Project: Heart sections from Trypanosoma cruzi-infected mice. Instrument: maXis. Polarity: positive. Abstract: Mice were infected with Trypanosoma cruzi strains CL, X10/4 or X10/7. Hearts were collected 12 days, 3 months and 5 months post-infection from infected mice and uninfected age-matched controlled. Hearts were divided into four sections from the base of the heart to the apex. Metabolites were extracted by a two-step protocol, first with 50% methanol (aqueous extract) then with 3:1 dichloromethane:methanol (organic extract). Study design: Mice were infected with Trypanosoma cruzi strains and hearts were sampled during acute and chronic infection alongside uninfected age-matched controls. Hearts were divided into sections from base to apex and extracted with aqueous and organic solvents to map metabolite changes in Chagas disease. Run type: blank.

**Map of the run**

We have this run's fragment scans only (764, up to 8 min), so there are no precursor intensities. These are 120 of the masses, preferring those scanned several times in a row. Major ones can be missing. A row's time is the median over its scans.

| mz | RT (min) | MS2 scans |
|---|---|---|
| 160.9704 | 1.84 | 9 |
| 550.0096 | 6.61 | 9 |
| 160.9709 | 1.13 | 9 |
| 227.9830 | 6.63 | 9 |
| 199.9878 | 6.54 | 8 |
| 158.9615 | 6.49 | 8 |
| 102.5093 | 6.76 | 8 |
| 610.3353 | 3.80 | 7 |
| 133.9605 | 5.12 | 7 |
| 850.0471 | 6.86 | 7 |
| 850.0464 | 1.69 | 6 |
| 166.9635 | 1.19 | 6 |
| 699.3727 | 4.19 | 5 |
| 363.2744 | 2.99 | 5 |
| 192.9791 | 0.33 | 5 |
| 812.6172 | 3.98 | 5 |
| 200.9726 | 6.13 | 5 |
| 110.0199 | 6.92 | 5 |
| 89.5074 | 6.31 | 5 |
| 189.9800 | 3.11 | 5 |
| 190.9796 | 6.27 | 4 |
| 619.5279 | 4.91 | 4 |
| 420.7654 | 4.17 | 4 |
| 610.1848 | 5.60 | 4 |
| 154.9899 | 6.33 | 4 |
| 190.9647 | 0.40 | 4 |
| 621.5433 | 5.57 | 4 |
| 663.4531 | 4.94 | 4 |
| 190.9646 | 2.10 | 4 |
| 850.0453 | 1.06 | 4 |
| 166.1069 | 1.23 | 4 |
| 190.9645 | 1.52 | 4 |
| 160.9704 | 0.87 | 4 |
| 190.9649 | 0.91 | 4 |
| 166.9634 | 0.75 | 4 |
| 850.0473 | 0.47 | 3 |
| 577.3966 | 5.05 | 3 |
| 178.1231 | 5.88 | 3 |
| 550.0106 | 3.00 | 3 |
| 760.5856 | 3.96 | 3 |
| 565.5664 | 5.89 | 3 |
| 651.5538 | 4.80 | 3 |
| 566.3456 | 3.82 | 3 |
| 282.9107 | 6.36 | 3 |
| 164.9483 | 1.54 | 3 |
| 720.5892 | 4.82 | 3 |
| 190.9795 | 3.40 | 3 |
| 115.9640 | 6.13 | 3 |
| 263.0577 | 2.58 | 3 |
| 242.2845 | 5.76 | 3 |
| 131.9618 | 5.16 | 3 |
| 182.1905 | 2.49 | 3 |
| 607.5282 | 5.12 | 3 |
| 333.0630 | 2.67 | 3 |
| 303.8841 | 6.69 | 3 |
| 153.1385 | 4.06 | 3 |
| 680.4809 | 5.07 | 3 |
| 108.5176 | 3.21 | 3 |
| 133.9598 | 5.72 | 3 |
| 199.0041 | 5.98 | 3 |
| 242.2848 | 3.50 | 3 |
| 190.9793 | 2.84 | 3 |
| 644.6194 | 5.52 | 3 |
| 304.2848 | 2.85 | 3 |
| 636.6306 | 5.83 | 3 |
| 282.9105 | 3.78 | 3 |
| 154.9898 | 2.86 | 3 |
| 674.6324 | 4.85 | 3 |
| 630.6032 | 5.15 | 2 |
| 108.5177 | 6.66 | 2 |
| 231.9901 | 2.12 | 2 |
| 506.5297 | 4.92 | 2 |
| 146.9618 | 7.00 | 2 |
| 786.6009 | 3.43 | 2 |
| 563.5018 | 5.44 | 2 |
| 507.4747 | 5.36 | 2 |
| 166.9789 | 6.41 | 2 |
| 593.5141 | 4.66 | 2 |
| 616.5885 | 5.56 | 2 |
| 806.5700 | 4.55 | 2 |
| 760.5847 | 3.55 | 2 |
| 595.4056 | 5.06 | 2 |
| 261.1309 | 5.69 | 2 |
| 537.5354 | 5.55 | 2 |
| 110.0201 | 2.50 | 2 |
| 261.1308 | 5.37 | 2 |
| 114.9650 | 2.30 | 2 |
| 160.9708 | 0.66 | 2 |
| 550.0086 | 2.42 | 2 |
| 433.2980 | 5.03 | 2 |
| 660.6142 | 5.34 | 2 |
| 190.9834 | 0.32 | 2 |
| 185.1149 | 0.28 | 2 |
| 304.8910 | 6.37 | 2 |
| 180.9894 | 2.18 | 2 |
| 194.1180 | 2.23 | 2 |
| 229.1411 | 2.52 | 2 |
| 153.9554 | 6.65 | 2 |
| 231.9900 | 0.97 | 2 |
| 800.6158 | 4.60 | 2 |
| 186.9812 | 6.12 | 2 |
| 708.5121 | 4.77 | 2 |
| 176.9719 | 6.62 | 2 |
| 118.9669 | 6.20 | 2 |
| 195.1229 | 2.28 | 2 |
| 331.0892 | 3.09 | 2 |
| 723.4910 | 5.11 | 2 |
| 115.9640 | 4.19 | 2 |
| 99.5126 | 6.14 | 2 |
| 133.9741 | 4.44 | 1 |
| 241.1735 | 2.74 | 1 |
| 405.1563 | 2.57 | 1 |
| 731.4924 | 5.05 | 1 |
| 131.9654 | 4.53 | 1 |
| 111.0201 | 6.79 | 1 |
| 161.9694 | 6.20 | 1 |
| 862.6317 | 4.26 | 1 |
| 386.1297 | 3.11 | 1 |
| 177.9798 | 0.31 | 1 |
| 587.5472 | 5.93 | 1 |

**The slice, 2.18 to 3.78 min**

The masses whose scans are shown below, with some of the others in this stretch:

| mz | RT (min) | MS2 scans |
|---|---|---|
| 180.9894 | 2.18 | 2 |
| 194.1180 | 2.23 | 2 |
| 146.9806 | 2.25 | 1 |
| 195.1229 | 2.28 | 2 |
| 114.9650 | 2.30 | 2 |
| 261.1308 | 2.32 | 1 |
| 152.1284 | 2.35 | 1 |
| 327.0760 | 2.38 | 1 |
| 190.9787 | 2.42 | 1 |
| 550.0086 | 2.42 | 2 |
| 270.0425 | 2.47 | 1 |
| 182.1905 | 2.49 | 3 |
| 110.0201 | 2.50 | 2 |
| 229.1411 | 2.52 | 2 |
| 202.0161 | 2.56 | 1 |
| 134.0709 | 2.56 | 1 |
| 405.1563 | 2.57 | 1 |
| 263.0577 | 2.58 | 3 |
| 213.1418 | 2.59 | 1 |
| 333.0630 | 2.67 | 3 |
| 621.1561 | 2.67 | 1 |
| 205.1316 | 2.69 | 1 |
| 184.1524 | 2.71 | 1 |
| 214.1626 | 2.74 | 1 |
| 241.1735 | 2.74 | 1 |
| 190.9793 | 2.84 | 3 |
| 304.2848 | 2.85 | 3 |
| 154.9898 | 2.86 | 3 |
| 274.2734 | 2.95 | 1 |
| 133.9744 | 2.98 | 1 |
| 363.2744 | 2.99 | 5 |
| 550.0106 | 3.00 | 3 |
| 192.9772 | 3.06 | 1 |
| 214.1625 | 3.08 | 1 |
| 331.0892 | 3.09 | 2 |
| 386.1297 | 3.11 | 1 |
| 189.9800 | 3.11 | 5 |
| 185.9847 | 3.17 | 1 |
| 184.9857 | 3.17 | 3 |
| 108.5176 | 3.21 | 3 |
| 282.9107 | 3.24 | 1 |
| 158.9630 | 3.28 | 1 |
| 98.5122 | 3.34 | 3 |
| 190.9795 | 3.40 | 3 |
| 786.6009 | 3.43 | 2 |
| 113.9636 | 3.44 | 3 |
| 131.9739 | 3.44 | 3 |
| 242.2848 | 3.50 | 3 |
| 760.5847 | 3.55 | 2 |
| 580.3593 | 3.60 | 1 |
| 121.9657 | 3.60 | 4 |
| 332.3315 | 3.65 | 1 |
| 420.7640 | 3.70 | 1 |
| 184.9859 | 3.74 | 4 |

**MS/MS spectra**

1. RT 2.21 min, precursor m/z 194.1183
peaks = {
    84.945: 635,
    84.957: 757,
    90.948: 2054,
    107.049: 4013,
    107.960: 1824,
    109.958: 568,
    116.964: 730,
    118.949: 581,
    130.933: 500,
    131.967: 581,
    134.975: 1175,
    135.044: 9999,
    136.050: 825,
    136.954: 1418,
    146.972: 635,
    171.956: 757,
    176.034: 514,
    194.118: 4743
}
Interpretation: Ion formula C11H16NO2+; adduct and structure open. Estimated probability 0.97.
Assigned peaks:
  194.118: C11H16NO2+ (precursor)
  135.044: C8H7O2+ loss of C3H9N
  107.049: C7H7O+ loss of C4H9NO

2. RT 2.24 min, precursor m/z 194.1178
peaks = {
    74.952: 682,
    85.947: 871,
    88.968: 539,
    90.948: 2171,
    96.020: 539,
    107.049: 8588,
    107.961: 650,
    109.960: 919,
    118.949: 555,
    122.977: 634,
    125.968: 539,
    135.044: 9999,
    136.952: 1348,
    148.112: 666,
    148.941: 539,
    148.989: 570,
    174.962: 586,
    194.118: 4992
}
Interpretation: Ion formula C11H16NO2+; adduct and structure open. Estimated probability 1.00.
Assigned peaks:
  194.118: C11H16NO2+ (precursor)
  148.112: C10H14N+ loss of CH2O2
  135.044: C8H7O2+ loss of C3H9N
  107.049: C7H7O+ loss of C4H9NO

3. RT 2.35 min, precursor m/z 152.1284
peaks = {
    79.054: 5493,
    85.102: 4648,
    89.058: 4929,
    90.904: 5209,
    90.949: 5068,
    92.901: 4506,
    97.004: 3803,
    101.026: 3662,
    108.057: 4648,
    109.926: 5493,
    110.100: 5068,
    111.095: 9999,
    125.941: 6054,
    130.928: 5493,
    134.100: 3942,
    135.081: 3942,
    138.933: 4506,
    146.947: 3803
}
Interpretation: Tentative composition C6H18NO3+. Another ion of the same compound would help confirm this. Some main peaks are unassigned, so the spectrum may be mixed.

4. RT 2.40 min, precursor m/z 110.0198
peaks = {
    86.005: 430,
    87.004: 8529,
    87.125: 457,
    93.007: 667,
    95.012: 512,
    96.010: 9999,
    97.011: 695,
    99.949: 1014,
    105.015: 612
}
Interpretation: Reads as inorganic or metal-containing ion. A better scan would help confirm this. Estimated probability 0.89.

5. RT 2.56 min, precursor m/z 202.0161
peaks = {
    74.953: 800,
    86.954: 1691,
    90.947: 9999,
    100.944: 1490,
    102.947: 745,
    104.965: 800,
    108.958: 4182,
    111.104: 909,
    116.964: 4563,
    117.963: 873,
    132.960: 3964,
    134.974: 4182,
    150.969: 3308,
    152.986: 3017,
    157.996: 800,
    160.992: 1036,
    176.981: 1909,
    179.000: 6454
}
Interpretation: Reads as inorganic or metal-containing ion. Estimated probability 0.80.

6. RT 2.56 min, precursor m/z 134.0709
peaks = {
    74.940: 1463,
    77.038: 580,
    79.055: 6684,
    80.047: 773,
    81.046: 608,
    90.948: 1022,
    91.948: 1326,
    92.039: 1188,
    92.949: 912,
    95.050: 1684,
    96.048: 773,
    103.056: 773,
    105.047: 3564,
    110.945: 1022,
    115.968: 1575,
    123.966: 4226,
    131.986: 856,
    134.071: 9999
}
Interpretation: Ion C7H8N3+, likely [M+H]+ of C7H7N3; structure open.

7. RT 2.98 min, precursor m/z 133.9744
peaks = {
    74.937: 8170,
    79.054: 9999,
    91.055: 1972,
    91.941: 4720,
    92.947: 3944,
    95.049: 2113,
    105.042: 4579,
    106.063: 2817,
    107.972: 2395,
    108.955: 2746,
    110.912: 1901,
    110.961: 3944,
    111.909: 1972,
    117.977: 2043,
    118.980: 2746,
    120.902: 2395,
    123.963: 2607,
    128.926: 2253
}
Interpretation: Unknown.

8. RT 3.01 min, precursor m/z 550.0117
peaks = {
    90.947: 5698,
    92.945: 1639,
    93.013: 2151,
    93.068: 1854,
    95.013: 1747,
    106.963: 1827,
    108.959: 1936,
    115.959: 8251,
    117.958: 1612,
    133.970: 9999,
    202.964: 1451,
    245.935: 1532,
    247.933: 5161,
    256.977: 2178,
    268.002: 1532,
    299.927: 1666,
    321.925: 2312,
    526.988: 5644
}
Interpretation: Reads as inorganic or metal-containing ion. A better scan would help confirm this. Estimated probability 0.68.

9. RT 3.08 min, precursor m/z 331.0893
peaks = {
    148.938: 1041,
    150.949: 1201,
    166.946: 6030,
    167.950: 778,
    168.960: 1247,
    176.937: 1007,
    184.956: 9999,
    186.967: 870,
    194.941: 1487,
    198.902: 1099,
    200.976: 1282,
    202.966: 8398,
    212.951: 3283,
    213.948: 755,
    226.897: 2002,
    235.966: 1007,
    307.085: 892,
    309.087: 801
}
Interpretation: Likely iron adduct ion: FeC13H25NO3S+. Estimated probability 0.81.

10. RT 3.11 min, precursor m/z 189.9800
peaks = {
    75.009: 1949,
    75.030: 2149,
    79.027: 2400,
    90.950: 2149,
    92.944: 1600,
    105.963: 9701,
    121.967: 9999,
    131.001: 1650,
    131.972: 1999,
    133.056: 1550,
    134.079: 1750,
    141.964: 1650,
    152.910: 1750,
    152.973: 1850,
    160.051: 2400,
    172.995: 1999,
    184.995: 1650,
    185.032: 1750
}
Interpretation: Unknown.

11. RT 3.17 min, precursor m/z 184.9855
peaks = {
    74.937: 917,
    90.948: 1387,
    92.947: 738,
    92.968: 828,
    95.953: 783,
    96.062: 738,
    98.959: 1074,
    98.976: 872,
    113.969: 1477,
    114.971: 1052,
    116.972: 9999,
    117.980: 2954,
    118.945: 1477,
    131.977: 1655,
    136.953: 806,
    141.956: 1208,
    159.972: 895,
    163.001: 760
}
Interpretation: Reads as inorganic or metal-containing ion. A better scan would help confirm this. Estimated probability 0.78.

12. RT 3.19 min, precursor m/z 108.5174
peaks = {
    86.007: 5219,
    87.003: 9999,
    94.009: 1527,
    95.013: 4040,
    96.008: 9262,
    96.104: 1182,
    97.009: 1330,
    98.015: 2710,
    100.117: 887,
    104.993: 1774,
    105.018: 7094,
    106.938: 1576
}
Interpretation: No annotation.

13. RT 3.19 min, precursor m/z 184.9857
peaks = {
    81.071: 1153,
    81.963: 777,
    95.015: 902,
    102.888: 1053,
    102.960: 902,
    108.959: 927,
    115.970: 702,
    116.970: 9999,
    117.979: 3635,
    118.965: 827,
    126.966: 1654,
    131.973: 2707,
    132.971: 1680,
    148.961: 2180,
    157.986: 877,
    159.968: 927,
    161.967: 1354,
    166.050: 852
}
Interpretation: Reads as inorganic or metal-containing ion. A better scan would help confirm this. Estimated probability 0.78.

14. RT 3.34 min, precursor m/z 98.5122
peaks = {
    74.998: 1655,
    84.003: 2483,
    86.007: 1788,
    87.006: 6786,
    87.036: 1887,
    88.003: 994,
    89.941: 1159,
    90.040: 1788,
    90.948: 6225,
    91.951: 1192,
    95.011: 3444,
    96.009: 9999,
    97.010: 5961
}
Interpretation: No confident match or formula.

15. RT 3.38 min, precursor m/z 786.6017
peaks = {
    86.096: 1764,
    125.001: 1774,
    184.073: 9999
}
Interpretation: [M+H]+ of PC 36:2, C44H84NO8P (rule-based lipid annotation).
Assigned peaks:
  184.073: C5H15NO4P+
  125.001: C2H6O4P+
  86.096: C5H12N+

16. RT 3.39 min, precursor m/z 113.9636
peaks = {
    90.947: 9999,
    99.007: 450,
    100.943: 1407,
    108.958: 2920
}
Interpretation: Reads as inorganic or metal-containing ion. Estimated probability 0.80.

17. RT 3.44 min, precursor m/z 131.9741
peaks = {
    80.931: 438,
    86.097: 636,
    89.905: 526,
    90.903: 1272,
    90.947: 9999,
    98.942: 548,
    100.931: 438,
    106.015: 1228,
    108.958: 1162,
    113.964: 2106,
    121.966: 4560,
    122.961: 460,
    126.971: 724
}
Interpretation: Reads as inorganic or metal-containing ion. Estimated probability 0.80.

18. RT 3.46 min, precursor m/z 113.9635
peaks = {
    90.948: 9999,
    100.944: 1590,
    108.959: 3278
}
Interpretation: Reads as inorganic or metal-containing ion. Estimated probability 0.80.

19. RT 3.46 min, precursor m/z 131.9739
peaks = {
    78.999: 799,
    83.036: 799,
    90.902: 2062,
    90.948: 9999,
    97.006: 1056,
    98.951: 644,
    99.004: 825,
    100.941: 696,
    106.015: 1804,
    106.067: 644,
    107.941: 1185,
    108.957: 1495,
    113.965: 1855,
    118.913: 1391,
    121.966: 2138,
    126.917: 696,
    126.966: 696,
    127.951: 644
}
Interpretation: Reads as inorganic or metal-containing ion. Estimated probability 0.80.

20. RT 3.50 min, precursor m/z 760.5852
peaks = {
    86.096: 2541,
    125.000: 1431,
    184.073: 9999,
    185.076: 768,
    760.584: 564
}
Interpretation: phosphatidylcholine; PC 34:1; C42H82NO8P; [M+H]+.
Assigned peaks:
  760.584: C42H83NO8P+ (precursor)
  184.073: C5H15NO4P+
  125.000: C2H6O4P+
  86.096: C5H12N+

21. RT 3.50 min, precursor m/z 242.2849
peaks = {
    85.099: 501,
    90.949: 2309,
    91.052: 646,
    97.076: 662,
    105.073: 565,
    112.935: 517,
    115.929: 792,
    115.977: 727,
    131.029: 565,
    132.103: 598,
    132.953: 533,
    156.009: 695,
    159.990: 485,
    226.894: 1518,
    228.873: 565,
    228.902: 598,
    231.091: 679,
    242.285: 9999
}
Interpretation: Tentative composition C16H36N+.

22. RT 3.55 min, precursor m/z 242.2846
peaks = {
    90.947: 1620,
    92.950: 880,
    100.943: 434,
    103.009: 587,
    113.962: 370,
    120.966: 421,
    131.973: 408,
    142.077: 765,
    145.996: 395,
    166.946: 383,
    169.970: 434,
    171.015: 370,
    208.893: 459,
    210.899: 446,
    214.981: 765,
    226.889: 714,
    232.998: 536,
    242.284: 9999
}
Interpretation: Tentative composition C16H36N+.

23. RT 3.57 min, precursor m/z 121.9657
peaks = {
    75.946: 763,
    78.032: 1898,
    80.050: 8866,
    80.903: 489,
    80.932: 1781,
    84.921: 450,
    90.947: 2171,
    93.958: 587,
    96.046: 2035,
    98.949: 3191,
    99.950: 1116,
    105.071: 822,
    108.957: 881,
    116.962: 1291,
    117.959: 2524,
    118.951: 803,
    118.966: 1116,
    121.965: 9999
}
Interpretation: Unknown.

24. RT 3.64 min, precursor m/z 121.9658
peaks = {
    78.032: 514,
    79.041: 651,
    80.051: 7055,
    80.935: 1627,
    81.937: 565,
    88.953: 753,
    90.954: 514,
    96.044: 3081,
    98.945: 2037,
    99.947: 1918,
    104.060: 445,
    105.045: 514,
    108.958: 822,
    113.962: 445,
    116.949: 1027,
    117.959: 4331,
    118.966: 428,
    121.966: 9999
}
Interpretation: Reads as inorganic or metal-containing ion. A better scan would help confirm this. Estimated probability 0.77.

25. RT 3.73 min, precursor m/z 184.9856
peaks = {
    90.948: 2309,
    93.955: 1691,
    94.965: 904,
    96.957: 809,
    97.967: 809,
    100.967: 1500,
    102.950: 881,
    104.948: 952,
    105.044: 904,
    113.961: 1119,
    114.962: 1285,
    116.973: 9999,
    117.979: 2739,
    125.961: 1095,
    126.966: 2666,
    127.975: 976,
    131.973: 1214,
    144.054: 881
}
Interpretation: Reads as inorganic or metal-containing ion. A better scan would help confirm this. Estimated probability 0.73.

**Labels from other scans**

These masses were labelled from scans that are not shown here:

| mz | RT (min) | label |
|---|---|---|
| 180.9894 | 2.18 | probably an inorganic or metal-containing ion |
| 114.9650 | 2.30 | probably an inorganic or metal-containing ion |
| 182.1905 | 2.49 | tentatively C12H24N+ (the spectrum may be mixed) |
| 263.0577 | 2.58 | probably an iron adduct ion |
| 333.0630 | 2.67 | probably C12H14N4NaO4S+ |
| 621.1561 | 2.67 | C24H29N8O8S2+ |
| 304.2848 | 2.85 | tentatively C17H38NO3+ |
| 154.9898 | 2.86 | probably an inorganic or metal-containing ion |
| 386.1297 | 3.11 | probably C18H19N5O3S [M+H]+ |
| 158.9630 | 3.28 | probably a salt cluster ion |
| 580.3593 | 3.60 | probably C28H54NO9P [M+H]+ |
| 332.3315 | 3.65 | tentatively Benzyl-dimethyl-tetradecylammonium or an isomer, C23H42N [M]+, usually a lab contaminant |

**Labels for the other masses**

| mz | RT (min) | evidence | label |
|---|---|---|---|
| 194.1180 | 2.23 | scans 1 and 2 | C11H16NO2+ |
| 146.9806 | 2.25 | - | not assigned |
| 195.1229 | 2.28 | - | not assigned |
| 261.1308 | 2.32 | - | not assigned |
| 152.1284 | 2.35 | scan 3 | tentatively C6H18NO3+ (the spectrum may be mixed) |
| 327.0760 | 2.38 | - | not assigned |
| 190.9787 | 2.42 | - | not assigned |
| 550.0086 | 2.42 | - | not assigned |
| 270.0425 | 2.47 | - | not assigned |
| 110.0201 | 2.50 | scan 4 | probably an inorganic or metal-containing ion |
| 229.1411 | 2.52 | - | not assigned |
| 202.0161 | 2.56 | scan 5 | probably an inorganic or metal-containing ion |
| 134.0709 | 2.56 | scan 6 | probably C7H7N3 [M+H]+ |
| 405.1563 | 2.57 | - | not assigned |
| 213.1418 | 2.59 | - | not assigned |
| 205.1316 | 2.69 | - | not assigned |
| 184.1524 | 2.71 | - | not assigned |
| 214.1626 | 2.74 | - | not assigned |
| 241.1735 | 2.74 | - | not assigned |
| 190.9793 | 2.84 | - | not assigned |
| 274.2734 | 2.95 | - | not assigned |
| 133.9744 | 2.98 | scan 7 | not assigned |
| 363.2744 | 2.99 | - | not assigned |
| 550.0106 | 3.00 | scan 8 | probably an inorganic or metal-containing ion |
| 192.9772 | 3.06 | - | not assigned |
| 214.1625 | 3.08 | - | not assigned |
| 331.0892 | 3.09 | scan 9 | probably an iron adduct ion |
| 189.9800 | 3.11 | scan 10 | not assigned |
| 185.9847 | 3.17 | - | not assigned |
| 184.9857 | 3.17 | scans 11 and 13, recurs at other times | probably an inorganic or metal-containing ion (perhaps background, or a peak's tail) |
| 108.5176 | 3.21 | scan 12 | not assigned |
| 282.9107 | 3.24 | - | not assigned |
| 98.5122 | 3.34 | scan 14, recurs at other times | not assigned (perhaps background, or a peak's tail) |
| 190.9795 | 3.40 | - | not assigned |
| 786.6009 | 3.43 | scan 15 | PC 36:2, C44H84NO8P [M+H]+ |
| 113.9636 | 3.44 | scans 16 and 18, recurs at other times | probably an inorganic or metal-containing ion (perhaps background, or a peak's tail) |
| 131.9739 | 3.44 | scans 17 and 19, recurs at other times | probably an inorganic or metal-containing ion (perhaps background, or a peak's tail) |
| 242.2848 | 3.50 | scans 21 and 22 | tentatively C16H36N+ |
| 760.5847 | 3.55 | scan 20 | PC 34:1, C42H82NO8P [M+H]+ |
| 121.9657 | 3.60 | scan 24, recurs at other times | probably an inorganic or metal-containing ion (perhaps background, or a peak's tail) |
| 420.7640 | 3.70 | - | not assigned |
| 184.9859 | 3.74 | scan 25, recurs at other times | probably an inorganic or metal-containing ion (perhaps background, or a peak's tail) |